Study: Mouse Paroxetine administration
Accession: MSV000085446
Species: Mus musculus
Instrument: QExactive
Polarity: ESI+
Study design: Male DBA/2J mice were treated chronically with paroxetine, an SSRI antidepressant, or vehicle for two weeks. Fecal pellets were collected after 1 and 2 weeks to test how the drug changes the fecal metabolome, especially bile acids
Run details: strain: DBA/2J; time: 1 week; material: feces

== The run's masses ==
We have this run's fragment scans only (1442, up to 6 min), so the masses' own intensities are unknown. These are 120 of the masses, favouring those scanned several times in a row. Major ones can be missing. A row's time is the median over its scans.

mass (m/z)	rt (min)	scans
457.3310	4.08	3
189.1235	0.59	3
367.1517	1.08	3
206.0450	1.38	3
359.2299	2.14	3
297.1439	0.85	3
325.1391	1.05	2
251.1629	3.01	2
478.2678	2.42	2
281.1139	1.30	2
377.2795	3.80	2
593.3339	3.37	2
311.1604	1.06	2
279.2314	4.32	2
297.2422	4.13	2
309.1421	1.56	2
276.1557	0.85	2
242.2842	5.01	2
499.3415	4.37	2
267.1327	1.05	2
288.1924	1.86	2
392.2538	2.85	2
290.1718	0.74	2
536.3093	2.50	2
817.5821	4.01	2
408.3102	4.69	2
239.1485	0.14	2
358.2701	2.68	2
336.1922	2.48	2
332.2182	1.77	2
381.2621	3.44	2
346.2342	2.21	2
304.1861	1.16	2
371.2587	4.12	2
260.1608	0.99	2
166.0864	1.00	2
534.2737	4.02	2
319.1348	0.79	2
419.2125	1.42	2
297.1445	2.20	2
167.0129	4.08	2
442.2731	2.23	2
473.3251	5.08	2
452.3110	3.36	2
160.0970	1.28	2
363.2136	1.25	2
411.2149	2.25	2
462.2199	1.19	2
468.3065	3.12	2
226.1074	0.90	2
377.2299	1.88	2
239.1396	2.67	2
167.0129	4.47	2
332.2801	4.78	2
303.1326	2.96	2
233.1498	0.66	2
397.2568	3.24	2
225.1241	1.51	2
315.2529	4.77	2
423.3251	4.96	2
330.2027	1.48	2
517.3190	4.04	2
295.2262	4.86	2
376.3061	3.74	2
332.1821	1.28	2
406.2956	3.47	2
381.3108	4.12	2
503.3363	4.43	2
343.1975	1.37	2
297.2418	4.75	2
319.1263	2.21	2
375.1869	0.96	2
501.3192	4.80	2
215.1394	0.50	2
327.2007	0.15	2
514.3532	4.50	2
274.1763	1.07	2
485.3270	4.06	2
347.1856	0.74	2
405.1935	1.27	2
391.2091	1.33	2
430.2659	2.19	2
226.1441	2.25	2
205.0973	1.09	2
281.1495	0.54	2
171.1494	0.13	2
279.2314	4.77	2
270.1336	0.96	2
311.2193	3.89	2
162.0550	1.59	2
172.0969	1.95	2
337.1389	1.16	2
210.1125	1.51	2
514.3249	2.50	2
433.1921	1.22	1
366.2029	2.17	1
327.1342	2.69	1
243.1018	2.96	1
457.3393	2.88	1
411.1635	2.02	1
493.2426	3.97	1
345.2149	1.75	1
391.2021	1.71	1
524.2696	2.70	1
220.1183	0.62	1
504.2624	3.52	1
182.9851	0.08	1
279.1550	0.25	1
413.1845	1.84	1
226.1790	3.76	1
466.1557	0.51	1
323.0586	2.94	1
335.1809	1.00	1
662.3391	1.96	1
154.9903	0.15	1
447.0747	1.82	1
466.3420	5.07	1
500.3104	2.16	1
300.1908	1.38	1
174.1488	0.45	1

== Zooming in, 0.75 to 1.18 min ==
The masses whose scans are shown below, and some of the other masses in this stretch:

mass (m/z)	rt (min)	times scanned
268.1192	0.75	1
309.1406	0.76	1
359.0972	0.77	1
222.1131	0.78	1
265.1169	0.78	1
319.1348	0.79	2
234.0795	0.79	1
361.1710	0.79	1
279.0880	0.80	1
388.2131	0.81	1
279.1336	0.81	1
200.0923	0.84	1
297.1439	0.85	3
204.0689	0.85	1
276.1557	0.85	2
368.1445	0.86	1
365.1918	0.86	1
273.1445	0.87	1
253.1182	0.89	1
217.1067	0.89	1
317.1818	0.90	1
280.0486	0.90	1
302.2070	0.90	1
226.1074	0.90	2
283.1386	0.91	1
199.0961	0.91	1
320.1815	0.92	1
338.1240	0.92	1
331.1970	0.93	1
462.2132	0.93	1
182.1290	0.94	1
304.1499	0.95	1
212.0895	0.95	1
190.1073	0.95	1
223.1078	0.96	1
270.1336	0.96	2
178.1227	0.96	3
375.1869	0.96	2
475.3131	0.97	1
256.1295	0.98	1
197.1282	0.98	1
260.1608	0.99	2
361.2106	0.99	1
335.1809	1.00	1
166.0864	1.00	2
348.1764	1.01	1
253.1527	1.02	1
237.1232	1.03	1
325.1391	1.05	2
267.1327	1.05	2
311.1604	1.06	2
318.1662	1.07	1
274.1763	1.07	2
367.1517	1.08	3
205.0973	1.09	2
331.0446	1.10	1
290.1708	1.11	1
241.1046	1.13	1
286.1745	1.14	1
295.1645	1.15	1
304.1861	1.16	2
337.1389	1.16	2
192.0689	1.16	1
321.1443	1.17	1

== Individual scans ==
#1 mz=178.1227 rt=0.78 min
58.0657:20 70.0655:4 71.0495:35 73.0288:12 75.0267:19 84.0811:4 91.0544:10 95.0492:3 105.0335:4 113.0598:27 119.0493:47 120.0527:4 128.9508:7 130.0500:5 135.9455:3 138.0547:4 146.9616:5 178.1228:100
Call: Likely formula C11H15NO ([M+H]+, ion C11H16NO+).
Assigned peaks: m/z 178.1228 C11H16NO+ (precursor); m/z 119.0493 C8H7O+ (C3H9N lost); m/z 105.0335 C7H5O+ (C4H11N lost); m/z 95.0492 C6H7O+ (C5H9N lost); m/z 91.0544 C7H7+ (C4H9NO lost); m/z 84.0811 C5H10N+ (C6H6O lost); m/z 71.0495 C4H7O+ (C7H9N lost); m/z 70.0655 C4H8N+ (C7H8O lost); m/z 58.0657 C3H8N+ (C8H8O lost)

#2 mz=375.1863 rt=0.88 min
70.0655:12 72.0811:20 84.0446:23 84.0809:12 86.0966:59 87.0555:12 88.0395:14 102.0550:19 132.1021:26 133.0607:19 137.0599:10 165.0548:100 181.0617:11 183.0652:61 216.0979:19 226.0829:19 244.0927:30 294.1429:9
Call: Likely formula C15H26N4O7 ([M+H]+, ion C15H27N4O7+).
Assigned peaks: m/z 244.0927 C9H14N3O5+ (C6H13NO2 lost); m/z 226.0829 C9H12N3O4+ (C6H15NO3 lost); m/z 216.0979 C8H14N3O4+ (C7H13NO3 lost); m/z 183.0652 C9H11O4+ (C6H16N4O3 lost); m/z 181.0617 C8H9N2O3+ (C7H18N2O4 lost); m/z 165.0548 C9H9O3+; m/z 137.0599 C8H9O2+; m/z 133.0607 C4H9N2O3+; m/z 132.1021 C6H14NO2+; m/z 102.0550 C4H8NO2+; m/z 88.0395 C3H6NO2+; m/z 87.0555 C3H7N2O+; m/z 86.0966 C5H12N+; m/z 84.0809 C5H10N+; m/z 84.0446 C4H6NO+; m/z 72.0811 C4H10N+; m/z 70.0655 C4H8N+

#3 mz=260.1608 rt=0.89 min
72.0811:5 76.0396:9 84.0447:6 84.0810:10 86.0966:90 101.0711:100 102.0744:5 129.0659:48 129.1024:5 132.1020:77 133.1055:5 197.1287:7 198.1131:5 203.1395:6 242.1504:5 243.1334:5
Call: Likely formula C11H21N3O4 ([M+H]+, ion C11H22N3O4+). Likely class: Carboxylic acids and derivatives.
Assigned peaks: m/z 243.1334 C11H19N2O4+ (NH3 lost); m/z 242.1504 C11H20N3O3+ (H2O lost); m/z 203.1395 C9H19N2O3+ (C2H3NO lost); m/z 198.1131 C10H16NO3+ (CH6N2O lost); m/z 197.1287 C10H17N2O2+ (CH5NO2 lost); m/z 132.1020 C6H14NO2+ (C5H8N2O2 lost); m/z 129.1024 C6H13N2O+ (C5H9NO3 lost); m/z 129.0659 C5H9N2O2+ (C6H13NO2 lost); m/z 101.0711 C4H9N2O+ (C7H13NO3 lost); m/z 86.0966 C5H12N+ (C6H10N2O4 lost); m/z 84.0810 C5H10N+ (C6H12N2O4 lost); m/z 84.0447 C4H6NO+ (C7H16N2O3 lost); m/z 76.0396 C2H6NO2+ (C9H16N2O2 lost); m/z 72.0811 C4H10N+ (C7H12N2O4 lost)

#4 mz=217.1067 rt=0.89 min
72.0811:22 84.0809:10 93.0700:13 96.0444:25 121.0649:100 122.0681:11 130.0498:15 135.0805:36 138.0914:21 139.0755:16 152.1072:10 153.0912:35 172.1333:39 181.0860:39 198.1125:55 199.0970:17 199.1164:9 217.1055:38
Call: Losses from the precursor: H2O to 199.0970, 2 H2O to 181.0860, CH2O2 + H2O to 153.0912. Fragments with one fitting formula: 93.0700 C7H9+, 84.0809 C5H10N+, 72.0811 C4H10N+.

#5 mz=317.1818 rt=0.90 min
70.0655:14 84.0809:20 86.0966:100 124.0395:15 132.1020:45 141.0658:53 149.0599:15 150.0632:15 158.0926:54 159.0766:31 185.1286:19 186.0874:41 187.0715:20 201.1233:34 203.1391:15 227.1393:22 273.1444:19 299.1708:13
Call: Likely formula C13H24N4O5 ([M+H]+, ion C13H25N4O5+). Likely class: Polypeptides.
Candidates for C13H24N4O5 [M+H]+, with the chance of each: Asn-Ala-Ile, CCC(C)C(NC(=O)C(C)NC(=O)C(N)CC(N)=O)C(=O)O: 0.11; Asn-Ala-Leu, CC(C)CC(NC(=O)C(C)NC(=O)C(N)CC(N)=O)C(=O)O: 0.11; not listed: 0.78
Assigned peaks: m/z 299.1708 C13H23N4O4+ (H2O lost); m/z 273.1444 C12H21N2O5+ (CH4N2 lost); m/z 227.1393 C11H19N2O3+ (C2H6N2O2 lost); m/z 203.1391 C9H19N2O3+ (C4H6N2O2 lost); m/z 201.1233 C9H17N2O3+ (C4H8N2O2 lost); m/z 187.0715 C7H11N2O4+ (C6H14N2O lost); m/z 186.0874 C7H12N3O3+ (C6H13NO2 lost); m/z 185.1286 C9H17N2O2+ (C4H8N2O3 lost); m/z 159.0766 C6H11N2O3+ (C7H14N2O2 lost); m/z 158.0926 C6H12N3O2+ (C7H13NO3 lost); m/z 149.0599 C9H9O2+; m/z 141.0658 C6H9N2O2+ (C7H16N2O3 lost); m/z 132.1020 C6H14NO2+ (C7H11N3O3 lost); m/z 124.0395 C6H6NO2+ (C7H19N3O3 lost); m/z 86.0966 C5H12N+; m/z 84.0809 C5H10N+; m/z 70.0655 C4H8N+

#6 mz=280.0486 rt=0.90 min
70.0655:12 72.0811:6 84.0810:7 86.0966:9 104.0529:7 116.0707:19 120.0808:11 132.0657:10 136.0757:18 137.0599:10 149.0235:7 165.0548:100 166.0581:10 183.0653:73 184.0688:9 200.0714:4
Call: Fragments with one fitting formula: 132.0657 C5H10NO3+, 120.0808 C8H10N+, 116.0707 C5H10NO2+, 86.0966 C5H12N+, 84.0810 C5H10N+, 72.0811 C4H10N+, 70.0655 C4H8N+.

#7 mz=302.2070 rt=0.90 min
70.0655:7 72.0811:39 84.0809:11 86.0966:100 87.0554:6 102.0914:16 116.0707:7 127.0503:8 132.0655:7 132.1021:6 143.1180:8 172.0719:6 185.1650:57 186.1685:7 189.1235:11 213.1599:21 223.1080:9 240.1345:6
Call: Likely formula C14H27N3O4 ([M+H]+, ion C14H28N3O4+). Likely class: Polypeptides.
Candidates for C14H27N3O4 [M+H]+, with the chance of each: Ile-Val-Ala, CCC(C)C(N)C(=O)NC(C(=O)NC(C)C(=O)O)C(C)C: 0.06; Val-Ile-Ala, CCC(C)C(NC(=O)C(N)C(C)C)C(=O)NC(C)C(=O)O: 0.04; not listed: 0.90
Assigned peaks: m/z 240.1345 C11H18N3O3+; m/z 213.1599 C11H21N2O2+ (C3H7NO2 lost); m/z 189.1235 C8H17N2O3+ (C6H11NO lost); m/z 185.1650 C10H21N2O+ (C4H7NO3 lost); m/z 172.0719 C6H10N3O3+ (C8H18O lost); m/z 143.1180 C7H15N2O+ (C7H13NO3 lost); m/z 132.1021 C6H14NO2+ (C8H14N2O2 lost); m/z 132.0655 C5H10NO3+ (C9H18N2O lost); m/z 127.0503 C5H7N2O2+ (C9H21NO2 lost); m/z 116.0707 C5H10NO2+ (C9H18N2O2 lost); m/z 102.0914 C5H12NO+; m/z 87.0554 C3H7N2O+; m/z 86.0966 C5H12N+; m/z 84.0809 C5H10N+; m/z 72.0811 C4H10N+; m/z 70.0655 C4H8N+

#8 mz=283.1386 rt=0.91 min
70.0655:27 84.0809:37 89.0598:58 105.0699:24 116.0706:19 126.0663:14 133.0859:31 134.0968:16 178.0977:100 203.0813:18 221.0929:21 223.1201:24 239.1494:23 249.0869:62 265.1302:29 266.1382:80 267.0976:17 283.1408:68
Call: Losses from the precursor: CO2 to 239.1494. Fragments with one fitting formula: 116.0706 C5H10NO2+, 89.0598 C4H9O2+, 84.0809 C5H10N+, 70.0655 C4H8N+. Commonly read as 89.0598 (polyethylene glycol unit), 84.0809 (lysine or pipecolate immonium), 70.0655 (proline immonium), though other structures fit. Tentative formulas, best first: C12H19N4O4+, score 0.41.

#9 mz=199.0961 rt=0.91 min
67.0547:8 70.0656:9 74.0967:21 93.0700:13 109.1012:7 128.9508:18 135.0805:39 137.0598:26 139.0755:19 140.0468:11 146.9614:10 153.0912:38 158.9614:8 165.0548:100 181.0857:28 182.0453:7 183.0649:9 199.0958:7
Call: Composition C10H15O4+; not identified further.
Assigned peaks: m/z 199.0958 C10H15O4+ (precursor); m/z 183.0649 C9H11O4+ (CH4 lost); m/z 181.0857 C10H13O3+ (H2O lost); m/z 165.0548 C9H9O3+; m/z 153.0912 C9H13O2+ (CH2O2 lost); m/z 140.0468 C7H8O3+•; m/z 139.0755 C8H11O2+ (C2H4O2 lost); m/z 137.0598 C8H9O2+ (C2H6O2 lost); m/z 135.0805 C9H11O+ (CH2O2 + H2O lost); m/z 109.1012 C8H13+ (C2H2O4 lost); m/z 93.0700 C7H9+ (C3H6O4 lost); m/z 67.0547 C5H7+ (C5H8O4 lost)

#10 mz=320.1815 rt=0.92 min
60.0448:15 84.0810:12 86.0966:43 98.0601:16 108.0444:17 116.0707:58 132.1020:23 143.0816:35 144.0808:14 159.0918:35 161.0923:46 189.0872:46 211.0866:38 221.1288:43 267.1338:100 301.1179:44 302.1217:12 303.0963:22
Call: Likely formula C13H25N3O6 ([M+H]+, ion C13H26N3O6+). Likely class: Carboxylic acids and derivatives.
Candidates for C13H25N3O6 [M+H]+, with the chance of each: Ser-Thr-Ile, CCC(C)C(NC(=O)C(NC(=O)C(N)CO)C(C)O)C(=O)O: 0.07; Ser-Thr-Leu, CC(C)CC(NC(=O)C(NC(=O)C(N)CO)C(C)O)C(=O)O: 0.06; not listed: 0.87
Assigned peaks: m/z 267.1338 C13H19N2O4+ (2 H2O + NH3 lost); m/z 221.1288 C12H17N2O2+; m/z 189.0872 C7H13N2O4+ (C6H13NO2 lost); m/z 161.0923 C6H13N2O3+ (C7H13NO3 lost); m/z 159.0918 C10H11N2+; m/z 144.0808 C10H10N+; m/z 143.0816 C6H11N2O2+ (C7H15NO4 lost); m/z 132.1020 C6H14NO2+ (C7H12N2O4 lost); m/z 116.0707 C5H10NO2+; m/z 108.0444 C6H6NO+; m/z 98.0601 C5H8NO+; m/z 86.0966 C5H12N+; m/z 84.0810 C5H10N+; m/z 60.0448 C2H6NO+

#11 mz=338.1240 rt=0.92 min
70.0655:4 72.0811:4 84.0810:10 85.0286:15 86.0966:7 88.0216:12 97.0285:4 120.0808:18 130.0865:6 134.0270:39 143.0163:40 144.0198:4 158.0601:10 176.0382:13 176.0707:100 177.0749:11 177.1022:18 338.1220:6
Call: Losses from the precursor: C6H10O5 to 176.0707, C6H12O6 to 158.0601. Fragments with one fitting formula: 130.0865 C6H12NO2+, 120.0808 C8H10N+, 86.0966 C5H12N+, 85.0286 C4H5O2+, 84.0810 C5H10N+. Commonly read as 120.0808 (phenylalanine immonium), though other structures fit.

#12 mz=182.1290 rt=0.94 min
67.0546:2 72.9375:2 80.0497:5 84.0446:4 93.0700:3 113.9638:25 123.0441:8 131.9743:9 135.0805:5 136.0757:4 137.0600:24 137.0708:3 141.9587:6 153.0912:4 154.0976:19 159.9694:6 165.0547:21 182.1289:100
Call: Tentative composition C9H16N3O+.

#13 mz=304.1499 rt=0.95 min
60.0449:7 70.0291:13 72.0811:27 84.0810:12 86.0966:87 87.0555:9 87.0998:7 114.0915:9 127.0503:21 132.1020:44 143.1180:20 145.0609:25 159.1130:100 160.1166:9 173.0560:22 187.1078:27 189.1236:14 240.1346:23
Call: Likely formula C12H21N3O6 ([M+H]+, ion C12H22N3O6+).
Candidates for C12H21N3O6 [M+H]+, with the chance of each: Asp-Gly-Ile, CCC(C)C(NC(=O)CNC(=O)C(N)CC(=O)O)C(=O)O: 0.12; Asp-Gly-Leu, CC(C)CC(NC(=O)CNC(=O)C(N)CC(=O)O)C(=O)O: 0.05; Gly-Asp-Ile, CCC(C)C(NC(=O)C(CC(=O)O)NC(=O)CN)C(=O)O: 0.03; not listed: 0.80
Assigned peaks: m/z 240.1346 C11H18N3O3+ (CH2O2 + H2O lost); m/z 189.1236 C8H17N2O3+ (C4H5NO3 lost); m/z 187.1078 C8H15N2O3+ (C4H7NO3 lost); m/z 173.0560 C6H9N2O4+ (C6H13NO2 lost); m/z 159.1130 C7H15N2O2+ (C5H7NO4 lost); m/z 145.0609 C5H9N2O3+ (C7H13NO3 lost); m/z 143.1180 C7H15N2O+ (C5H7NO5 lost); m/z 132.1020 C6H14NO2+ (C6H8N2O4 lost); m/z 127.0503 C5H7N2O2+ (C7H15NO4 lost); m/z 114.0915 C6H12NO+ (C6H10N2O5 lost); m/z 87.0555 C3H7N2O+; m/z 86.0966 C5H12N+; m/z 84.0810 C5H10N+; m/z 72.0811 C4H10N+; m/z 70.0291 C3H4NO+; m/z 60.0449 C2H6NO+

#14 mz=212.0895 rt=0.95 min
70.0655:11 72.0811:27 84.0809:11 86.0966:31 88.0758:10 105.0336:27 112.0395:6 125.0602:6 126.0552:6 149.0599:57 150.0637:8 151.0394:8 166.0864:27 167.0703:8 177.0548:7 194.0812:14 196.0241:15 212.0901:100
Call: Composition C8H15NNaO4+; not identified further. This ion alone may not settle the call.

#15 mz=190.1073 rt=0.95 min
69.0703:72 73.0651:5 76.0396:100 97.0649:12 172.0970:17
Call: Composition C8H16NO4+; not identified further. Likely class: Carboxylic acids and derivatives.
Assigned peaks: m/z 172.0970 C8H14NO3+ (H2O lost); m/z 97.0649 C6H9O+ (C2H7NO3 lost); m/z 76.0396 C2H6NO2+ (C6H10O2 lost); m/z 73.0651 C4H9O+ (C4H7NO3 lost); m/z 69.0703 C5H9+ (C3H7NO4 lost)

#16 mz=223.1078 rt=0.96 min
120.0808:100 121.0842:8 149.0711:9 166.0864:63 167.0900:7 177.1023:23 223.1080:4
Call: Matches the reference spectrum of Glycyl-L-phenylalanine. Formula C11H14N2O3, ion [M+H]+, structure NCC(=O)NC(Cc1ccccc1)C(=O)O. (Organic acids and derivatives / Carboxylic acids and derivatives).
Assigned peaks: m/z 223.1080 C11H15N2O3+ (precursor); m/z 177.1023 C10H13N2O+ (CH2O2 lost); m/z 166.0864 C9H12NO2+ from *NC(Cc1ccccc1)C(=O)O; m/z 120.0808 C8H10N+ phenylalanine immonium

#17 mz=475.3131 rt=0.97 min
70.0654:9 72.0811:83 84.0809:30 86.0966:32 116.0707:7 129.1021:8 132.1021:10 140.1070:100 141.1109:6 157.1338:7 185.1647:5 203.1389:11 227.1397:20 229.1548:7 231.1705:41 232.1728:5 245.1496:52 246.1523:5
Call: Tentative composition C22H43N4O7+.
Candidates for C22H39N3O7 [M+NH4]+, with the chance of each: CC(C)C(NC(=O)OC(C)(C)C)C(=O)NCC1CCC(C(=O)NC(C(=O)O)C(C)O)CC1: 0.11; not listed: 0.89
Assigned peaks: m/z 245.1496 C11H21N2O4+; m/z 231.1705 C11H23N2O3+; m/z 229.1548 C11H21N2O3+; m/z 227.1397 C11H19N2O3+; m/z 203.1389 C9H19N2O3+; m/z 185.1647 C10H21N2O+; m/z 157.1338 C8H17N2O+; m/z 140.1070 C8H14NO+; m/z 132.1021 C6H14NO2+; m/z 129.1021 C6H13N2O+; m/z 116.0707 C5H10NO2+; m/z 86.0966 C5H12N+; m/z 84.0809 C5H10N+; m/z 72.0811 C4H10N+; m/z 70.0654 C4H8N+

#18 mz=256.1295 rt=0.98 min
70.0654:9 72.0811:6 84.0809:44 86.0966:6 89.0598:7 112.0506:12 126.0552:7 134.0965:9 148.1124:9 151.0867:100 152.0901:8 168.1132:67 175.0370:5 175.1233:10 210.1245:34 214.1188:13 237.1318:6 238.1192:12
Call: Likely formula C11H17N3O4 ([M+H]+, ion C11H18N3O4+).
Candidates for C11H17N3O4 [M+H]+, with the chance of each: CC(=O)NC(CCCCNC(=O)CC#N)C(=O)O (in silico): 0.21; not listed: 0.79
Assigned peaks: m/z 238.1192 C11H16N3O3+ (H2O lost); m/z 214.1188 C9H16N3O3+ (C2H2O lost); m/z 210.1245 C10H16N3O2+ (CH2O2 lost); m/z 168.1132 C8H14N3O+ (C3H4O3 lost); m/z 151.0867 C8H11N2O+ (C3H7NO3 lost); m/z 148.1124 C10H14N+ (CH4N2O4 lost); m/z 134.0965 C9H12N+ (C2H6N2O4 lost); m/z 126.0552 C6H8NO2+ (C5H10N2O2 lost); m/z 112.0506 C4H6N3O+ (C7H12O3 lost); m/z 89.0598 C4H9O2+ (C7H9N3O2 lost); m/z 86.0966 C5H12N+ (C6H6N2O4 lost); m/z 84.0809 C5H10N+ (C6H8N2O4 lost); m/z 72.0811 C4H10N+ (C7H8N2O4 lost); m/z 70.0654 C4H8N+ (C7H10N2O4 lost)

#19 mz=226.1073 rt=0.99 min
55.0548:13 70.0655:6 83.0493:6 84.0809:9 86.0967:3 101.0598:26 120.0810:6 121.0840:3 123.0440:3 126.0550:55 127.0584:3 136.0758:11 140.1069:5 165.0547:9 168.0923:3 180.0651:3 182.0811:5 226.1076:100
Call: Likely formula C11H15NO4 ([M+H]+, ion C11H16NO4+).
Candidates for C11H15NO4 [M+H]+, with the chance of each: 5-(3-hydroxy-2-methyl-4-oxo-1-pyridinyl)pentanoic acid, Cc1c(O)c(=O)ccn1CCCCC(=O)O: 0.04; Cc1cc(O)cc(=O)n1CCCCC(=O)O (in silico): 0.04; 4-(3,4-dimethyl-2,5-dioxopyrrol-1-yl)pentanoic acid, CC1=C(C)C(=O)N(C(C)CCC(=O)O)C1=O: 0.03; not listed: 0.89
Assigned peaks: m/z 226.1076 C11H16NO4+ (precursor); m/z 182.0811 C9H12NO3+ (C2H4O lost); m/z 180.0651 C9H10NO3+ (C2H6O lost); m/z 165.0547 C9H9O3+ (C2H7NO lost); m/z 140.1069 C8H14NO+ (C3H2O3 lost); m/z 136.0758 C8H10NO+ (C3H6O3 lost); m/z 126.0550 C6H8NO2+ (C5H8O2 lost); m/z 123.0440 C7H7O2+ (C4H9NO2 lost); m/z 120.0810 C8H10N+ (C3H6O4 lost); m/z 101.0598 C5H9O2+ (C6H7NO2 lost); m/z 86.0967 C5H12N+ (C6H4O4 lost); m/z 84.0809 C5H10N+ (C6H6O4 lost); m/z 83.0493 C5H7O+ (C6H9NO3 lost); m/z 70.0655 C4H8N+ (C7H8O4 lost); m/z 55.0548 C4H7+ (C7H9NO4 lost)

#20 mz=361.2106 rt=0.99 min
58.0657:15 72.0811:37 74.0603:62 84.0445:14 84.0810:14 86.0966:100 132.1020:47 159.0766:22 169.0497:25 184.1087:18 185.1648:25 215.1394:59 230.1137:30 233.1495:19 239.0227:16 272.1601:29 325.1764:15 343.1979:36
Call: Likely formula C15H28N4O6 ([M+H]+, ion C15H29N4O6+).
Assigned peaks: m/z 343.1979 C15H27N4O5+ (H2O lost); m/z 272.1601 C12H22N3O4+ (C3H7NO2 lost); m/z 233.1495 C10H21N2O4+ (C5H8N2O2 lost); m/z 230.1137 C9H16N3O4+ (C6H13NO2 lost); m/z 215.1394 C10H19N2O3+ (C5H10N2O3 lost); m/z 185.1648 C10H21N2O+ (C5H8N2O5 lost); m/z 184.1087 C8H14N3O2+ (C7H15NO4 lost); m/z 169.0497 C8H9O4+ (C7H20N4O2 lost); m/z 159.0766 C6H11N2O3+; m/z 132.1020 C6H14NO2+; m/z 86.0966 C5H12N+; m/z 84.0810 C5H10N+; m/z 84.0445 C4H6NO+; m/z 74.0603 C3H8NO+; m/z 72.0811 C4H10N+; m/z 58.0657 C3H8N+

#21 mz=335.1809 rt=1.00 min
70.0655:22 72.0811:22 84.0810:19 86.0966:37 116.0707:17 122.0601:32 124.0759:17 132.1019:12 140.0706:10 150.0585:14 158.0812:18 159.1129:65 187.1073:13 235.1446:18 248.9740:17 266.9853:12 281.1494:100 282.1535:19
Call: Likely formula C14H26N2O7 ([M+H]+, ion C14H27N2O7+).
Assigned peaks: m/z 281.1494 C14H21N2O4+ (3 H2O lost); m/z 235.1446 C13H19N2O2+; m/z 187.1073 C8H15N2O3+ (C6H12O4 lost); m/z 159.1129 C7H15N2O2+ (C7H12O5 lost); m/z 158.0812 C7H12NO3+ (C7H15NO4 lost); m/z 140.0706 C7H10NO2+ (C7H17NO5 lost); m/z 132.1019 C6H14NO2+; m/z 124.0759 C7H10NO+; m/z 122.0601 C7H8NO+; m/z 116.0707 C5H10NO2+; m/z 86.0966 C5H12N+; m/z 84.0810 C5H10N+; m/z 72.0811 C4H10N+; m/z 70.0655 C4H8N+

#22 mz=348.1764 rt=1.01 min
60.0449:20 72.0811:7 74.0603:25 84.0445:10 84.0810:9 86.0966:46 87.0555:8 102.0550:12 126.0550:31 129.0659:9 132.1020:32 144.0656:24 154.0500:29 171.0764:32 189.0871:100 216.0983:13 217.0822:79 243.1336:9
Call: Likely formula C14H25N3O7 ([M+H]+, ion C14H26N3O7+).
Assigned peaks: m/z 243.1336 C11H19N2O4+ (C3H7NO3 lost); m/z 217.0822 C8H13N2O5+ (C6H13NO2 lost); m/z 216.0983 C8H14N3O4+ (C6H12O3 lost); m/z 189.0871 C7H13N2O4+ (C7H13NO3 lost); m/z 171.0764 C7H11N2O3+ (C7H15NO4 lost); m/z 154.0500 C7H8NO3+ (C7H18N2O4 lost); m/z 144.0656 C6H10NO3+; m/z 132.1020 C6H14NO2+; m/z 129.0659 C5H9N2O2+; m/z 126.0550 C6H8NO2+; m/z 102.0550 C4H8NO2+; m/z 87.0555 C3H7N2O+; m/z 86.0966 C5H12N+; m/z 84.0810 C5H10N+; m/z 84.0445 C4H6NO+; m/z 74.0603 C3H8NO+; m/z 72.0811 C4H10N+; m/z 60.0449 C2H6NO+

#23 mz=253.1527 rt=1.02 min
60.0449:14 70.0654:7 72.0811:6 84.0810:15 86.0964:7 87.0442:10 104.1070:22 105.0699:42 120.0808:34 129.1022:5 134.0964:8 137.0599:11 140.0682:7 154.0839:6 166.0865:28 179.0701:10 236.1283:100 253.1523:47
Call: Likely formula C11H22N2O3 ([M+Na]+, ion C11H22N2NaO3+). Likely class: Carboxylic acids and derivatives.
Assigned peaks: m/z 253.1523 C11H22N2NaO3+ (precursor); m/z 166.0865 C9H12NO2+; m/z 154.0839 C6H13NNaO2+ (C5H9NO lost); m/z 140.0682 C5H11NNaO2+ (C6H11NO lost); m/z 137.0599 C8H9O2+; m/z 134.0964 C9H12N+; m/z 129.1022 C6H13N2O+ (C5H9NaO2 lost); m/z 120.0808 C8H10N+; m/z 105.0699 C8H9+; m/z 104.1070 C5H14NO+ (C6H8NNaO2 lost); m/z 87.0442 C4H7O2+ (C7H15N2NaO lost); m/z 86.0964 C5H12N+ (C6H10NNaO3 lost); m/z 84.0810 C5H10N+ (C6H12NNaO3 lost); m/z 72.0811 C4H10N+ (C7H12NNaO3 lost); m/z 70.0654 C4H8N+ (C7H14NNaO3 lost); m/z 60.0449 C2H6NO+ (C9H16NNaO2 lost)

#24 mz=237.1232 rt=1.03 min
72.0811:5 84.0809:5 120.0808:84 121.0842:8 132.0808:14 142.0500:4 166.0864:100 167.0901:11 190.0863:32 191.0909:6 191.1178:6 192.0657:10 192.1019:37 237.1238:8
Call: Composition C12H17N2O3+; not identified further. Likely class: Carboxylic acids and derivatives.
Candidates for C12H16N2O3 [M+H]+, with the chance of each: Ala-phe, CC(N)C(=O)NC(Cc1ccccc1)C(=O)O: 0.29; 2-(ethylcarbamoylamino)-3-phenylpropanoic acid, CCNC(=O)NC(Cc1ccccc1)C(=O)O: 0.08; beta-Ala-Phe, NCCC(=O)NC(Cc1ccccc1)C(=O)O: 0.03; not listed: 0.60
Assigned peaks: m/z 237.1238 C12H17N2O3+ (precursor); m/z 192.1019 C11H14NO2+ (CH3NO lost); m/z 192.0657 C10H10NO3+ (C2H7N lost); m/z 191.1178 C11H15N2O+ (CH2O2 lost); m/z 190.0863 C11H12NO2+ (CH5NO lost); m/z 166.0864 C9H12NO2+ (C3H5NO lost); m/z 142.0500 C6H8NO3+ (C6H9N lost); m/z 132.0808 C9H10N+ (C3H7NO3 lost); m/z 120.0808 C8H10N+ (C4H7NO3 lost); m/z 84.0809 C5H10N+ (C7H7NO3 lost); m/z 72.0811 C4H10N+ (C8H7NO3 lost)

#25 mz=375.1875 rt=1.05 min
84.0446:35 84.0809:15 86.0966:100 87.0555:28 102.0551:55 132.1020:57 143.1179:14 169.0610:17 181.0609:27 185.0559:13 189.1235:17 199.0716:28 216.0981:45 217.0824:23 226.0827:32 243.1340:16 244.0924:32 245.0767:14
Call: Likely formula C15H26N4O7 ([M+H]+, ion C15H27N4O7+).
Candidates for C15H26N4O7 [M+H]+, with the chance of each: Asn-Glu-Ile, CCC(C)C(NC(=O)C(CCC(=O)O)NC(=O)C(N)CC(N)=O)C(=O)O: 0.09; Asn-Glu-Leu, CC(C)CC(NC(=O)C(CCC(=O)O)NC(=O)C(N)CC(N)=O)C(=O)O: 0.06; not listed: 0.85
Assigned peaks: m/z 245.0767 C9H13N2O6+ (C6H14N2O lost); m/z 244.0924 C9H14N3O5+ (C6H13NO2 lost); m/z 243.1340 C11H19N2O4+ (C4H8N2O3 lost); m/z 226.0827 C9H12N3O4+ (C6H15NO3 lost); m/z 217.0824 C8H13N2O5+ (C7H14N2O2 lost); m/z 216.0981 C8H14N3O4+ (C7H13NO3 lost); m/z 199.0716 C8H11N2O4+ (C7H16N2O3 lost); m/z 189.1235 C8H17N2O3+ (C7H10N2O4 lost); m/z 185.0559 C7H9N2O4+ (C8H18N2O3 lost); m/z 181.0609 C8H9N2O3+ (C7H18N2O4 lost); m/z 169.0610 C7H9N2O3+; m/z 143.1179 C7H15N2O+; m/z 132.1020 C6H14NO2+; m/z 102.0551 C4H8NO2+; m/z 87.0555 C3H7N2O+; m/z 86.0966 C5H12N+; m/z 84.0809 C5H10N+; m/z 84.0446 C4H6NO+

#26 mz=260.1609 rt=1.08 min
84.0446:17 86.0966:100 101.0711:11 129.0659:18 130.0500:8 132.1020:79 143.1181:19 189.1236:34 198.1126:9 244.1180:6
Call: Likely formula C11H21N3O4 ([M+H]+, ion C11H22N3O4+). Likely class: Polypeptides.
Candidates for C11H21N3O4 [M+H]+, with the chance of each: Ala-Gly-Ile, CCC(C)C(NC(=O)CNC(=O)C(C)N)C(=O)O: 0.11; Ala-Gly-Leu, CC(C)CC(NC(=O)CNC(=O)C(C)N)C(=O)O: 0.03; not listed: 0.86
Assigned peaks: m/z 198.1126 C10H16NO3+ (CH6N2O lost); m/z 189.1236 C8H17N2O3+ (C3H5NO lost); m/z 143.1181 C7H15N2O+ (C4H7NO3 lost); m/z 132.1020 C6H14NO2+ (C5H8N2O2 lost); m/z 130.0500 C5H8NO3+ (C6H14N2O lost); m/z 129.0659 C5H9N2O2+ (C6H13NO2 lost); m/z 101.0711 C4H9N2O+ (C7H13NO3 lost); m/z 86.0966 C5H12N+ (C6H10N2O4 lost); m/z 84.0446 C4H6NO+ (C7H16N2O3 lost)

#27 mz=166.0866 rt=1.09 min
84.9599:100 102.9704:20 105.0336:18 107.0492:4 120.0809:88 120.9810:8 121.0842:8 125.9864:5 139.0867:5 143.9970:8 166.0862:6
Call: Composition C9H12NO2+; not identified further. May be an in-source fragment. Some main peaks are unassigned, so the spectrum may be mixed.

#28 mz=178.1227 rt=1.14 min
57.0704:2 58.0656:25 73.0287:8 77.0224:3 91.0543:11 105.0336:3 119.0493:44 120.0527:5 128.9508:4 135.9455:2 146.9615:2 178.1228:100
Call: [M]+ of C11H16NO; best candidate, uncertain: trimethyl(phenacyl)azanium, C[N+](C)(C)CC(=O)c1ccccc1.
Candidates for C11H16NO [M]+, with the chance of each: trimethyl(phenacyl)azanium, C[N+](C)(C)CC(=O)c1ccccc1: 0.55; not listed: 0.45
Assigned peaks: m/z 178.1228 C11H16NO+ (precursor); m/z 119.0493 C8H7O+ (C3H9N lost); m/z 105.0336 C7H5O+ (C4H11N lost); m/z 91.0543 C7H7+ (C4H9NO lost); m/z 58.0656 C3H8N+ (C8H8O lost); m/z 57.0704 C4H9+ (C7H7NO lost)

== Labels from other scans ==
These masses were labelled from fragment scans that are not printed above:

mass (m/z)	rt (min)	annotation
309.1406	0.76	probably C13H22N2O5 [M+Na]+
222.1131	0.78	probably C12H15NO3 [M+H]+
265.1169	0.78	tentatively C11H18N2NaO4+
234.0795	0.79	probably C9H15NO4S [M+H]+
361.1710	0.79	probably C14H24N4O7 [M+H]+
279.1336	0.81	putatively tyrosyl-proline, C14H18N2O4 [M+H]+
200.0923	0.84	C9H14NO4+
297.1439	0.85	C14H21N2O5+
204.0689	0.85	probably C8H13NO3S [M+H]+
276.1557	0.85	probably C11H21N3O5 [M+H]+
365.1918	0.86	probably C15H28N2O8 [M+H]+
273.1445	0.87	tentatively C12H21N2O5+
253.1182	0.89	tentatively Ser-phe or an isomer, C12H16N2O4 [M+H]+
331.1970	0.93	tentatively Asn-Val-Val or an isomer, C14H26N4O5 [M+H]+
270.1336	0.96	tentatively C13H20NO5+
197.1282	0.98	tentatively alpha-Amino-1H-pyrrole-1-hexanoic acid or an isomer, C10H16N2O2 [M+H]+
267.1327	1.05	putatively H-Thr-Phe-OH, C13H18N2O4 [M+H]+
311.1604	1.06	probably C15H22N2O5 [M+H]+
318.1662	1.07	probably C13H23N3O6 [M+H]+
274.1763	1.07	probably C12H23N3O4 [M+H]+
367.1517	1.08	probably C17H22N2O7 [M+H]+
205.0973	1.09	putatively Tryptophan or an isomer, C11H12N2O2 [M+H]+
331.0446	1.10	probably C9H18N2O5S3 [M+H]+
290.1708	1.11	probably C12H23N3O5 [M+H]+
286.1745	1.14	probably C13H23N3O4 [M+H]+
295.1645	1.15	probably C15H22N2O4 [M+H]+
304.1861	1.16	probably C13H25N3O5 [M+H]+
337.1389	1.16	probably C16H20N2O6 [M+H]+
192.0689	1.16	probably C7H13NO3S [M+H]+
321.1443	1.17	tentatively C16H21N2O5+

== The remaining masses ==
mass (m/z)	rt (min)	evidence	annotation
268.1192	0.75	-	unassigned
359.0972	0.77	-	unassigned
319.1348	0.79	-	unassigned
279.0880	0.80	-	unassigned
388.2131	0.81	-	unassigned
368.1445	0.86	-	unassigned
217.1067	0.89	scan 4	unassigned
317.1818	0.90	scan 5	probably C13H24N4O5 [M+H]+
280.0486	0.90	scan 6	unassigned
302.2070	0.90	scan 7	probably C14H27N3O4 [M+H]+
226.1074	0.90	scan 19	probably C11H15NO4 [M+H]+
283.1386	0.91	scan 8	unassigned
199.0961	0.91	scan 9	C10H15O4+
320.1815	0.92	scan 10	probably C13H25N3O6 [M+H]+
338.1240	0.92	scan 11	unassigned
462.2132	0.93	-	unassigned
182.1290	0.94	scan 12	tentatively C9H16N3O+
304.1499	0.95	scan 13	probably C12H21N3O6 [M+H]+
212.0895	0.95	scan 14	probably C8H15NNaO4+
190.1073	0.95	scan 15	C8H16NO4+
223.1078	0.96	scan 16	putatively Glycyl-L-phenylalanine, C11H14N2O3 [M+H]+
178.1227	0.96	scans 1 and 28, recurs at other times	tentatively trimethyl(phenacyl)azanium, C11H16NO [M]+ (perhaps background, or a peak's tail)
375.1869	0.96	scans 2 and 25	probably C15H26N4O7 [M+H]+
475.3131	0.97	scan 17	tentatively C22H43N4O7+
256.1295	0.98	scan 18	probably C11H17N3O4 [M+H]+
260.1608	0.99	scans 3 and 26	probably C11H21N3O4 [M+H]+
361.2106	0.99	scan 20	probably C15H28N4O6 [M+H]+
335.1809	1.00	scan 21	probably C14H26N2O7 [M+H]+
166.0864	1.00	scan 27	probably C9H12NO2+ (the spectrum may be mixed)
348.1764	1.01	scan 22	probably C14H25N3O7 [M+H]+
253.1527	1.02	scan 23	probably C11H22N2O3 [M+Na]+
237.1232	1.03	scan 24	C12H17N2O3+
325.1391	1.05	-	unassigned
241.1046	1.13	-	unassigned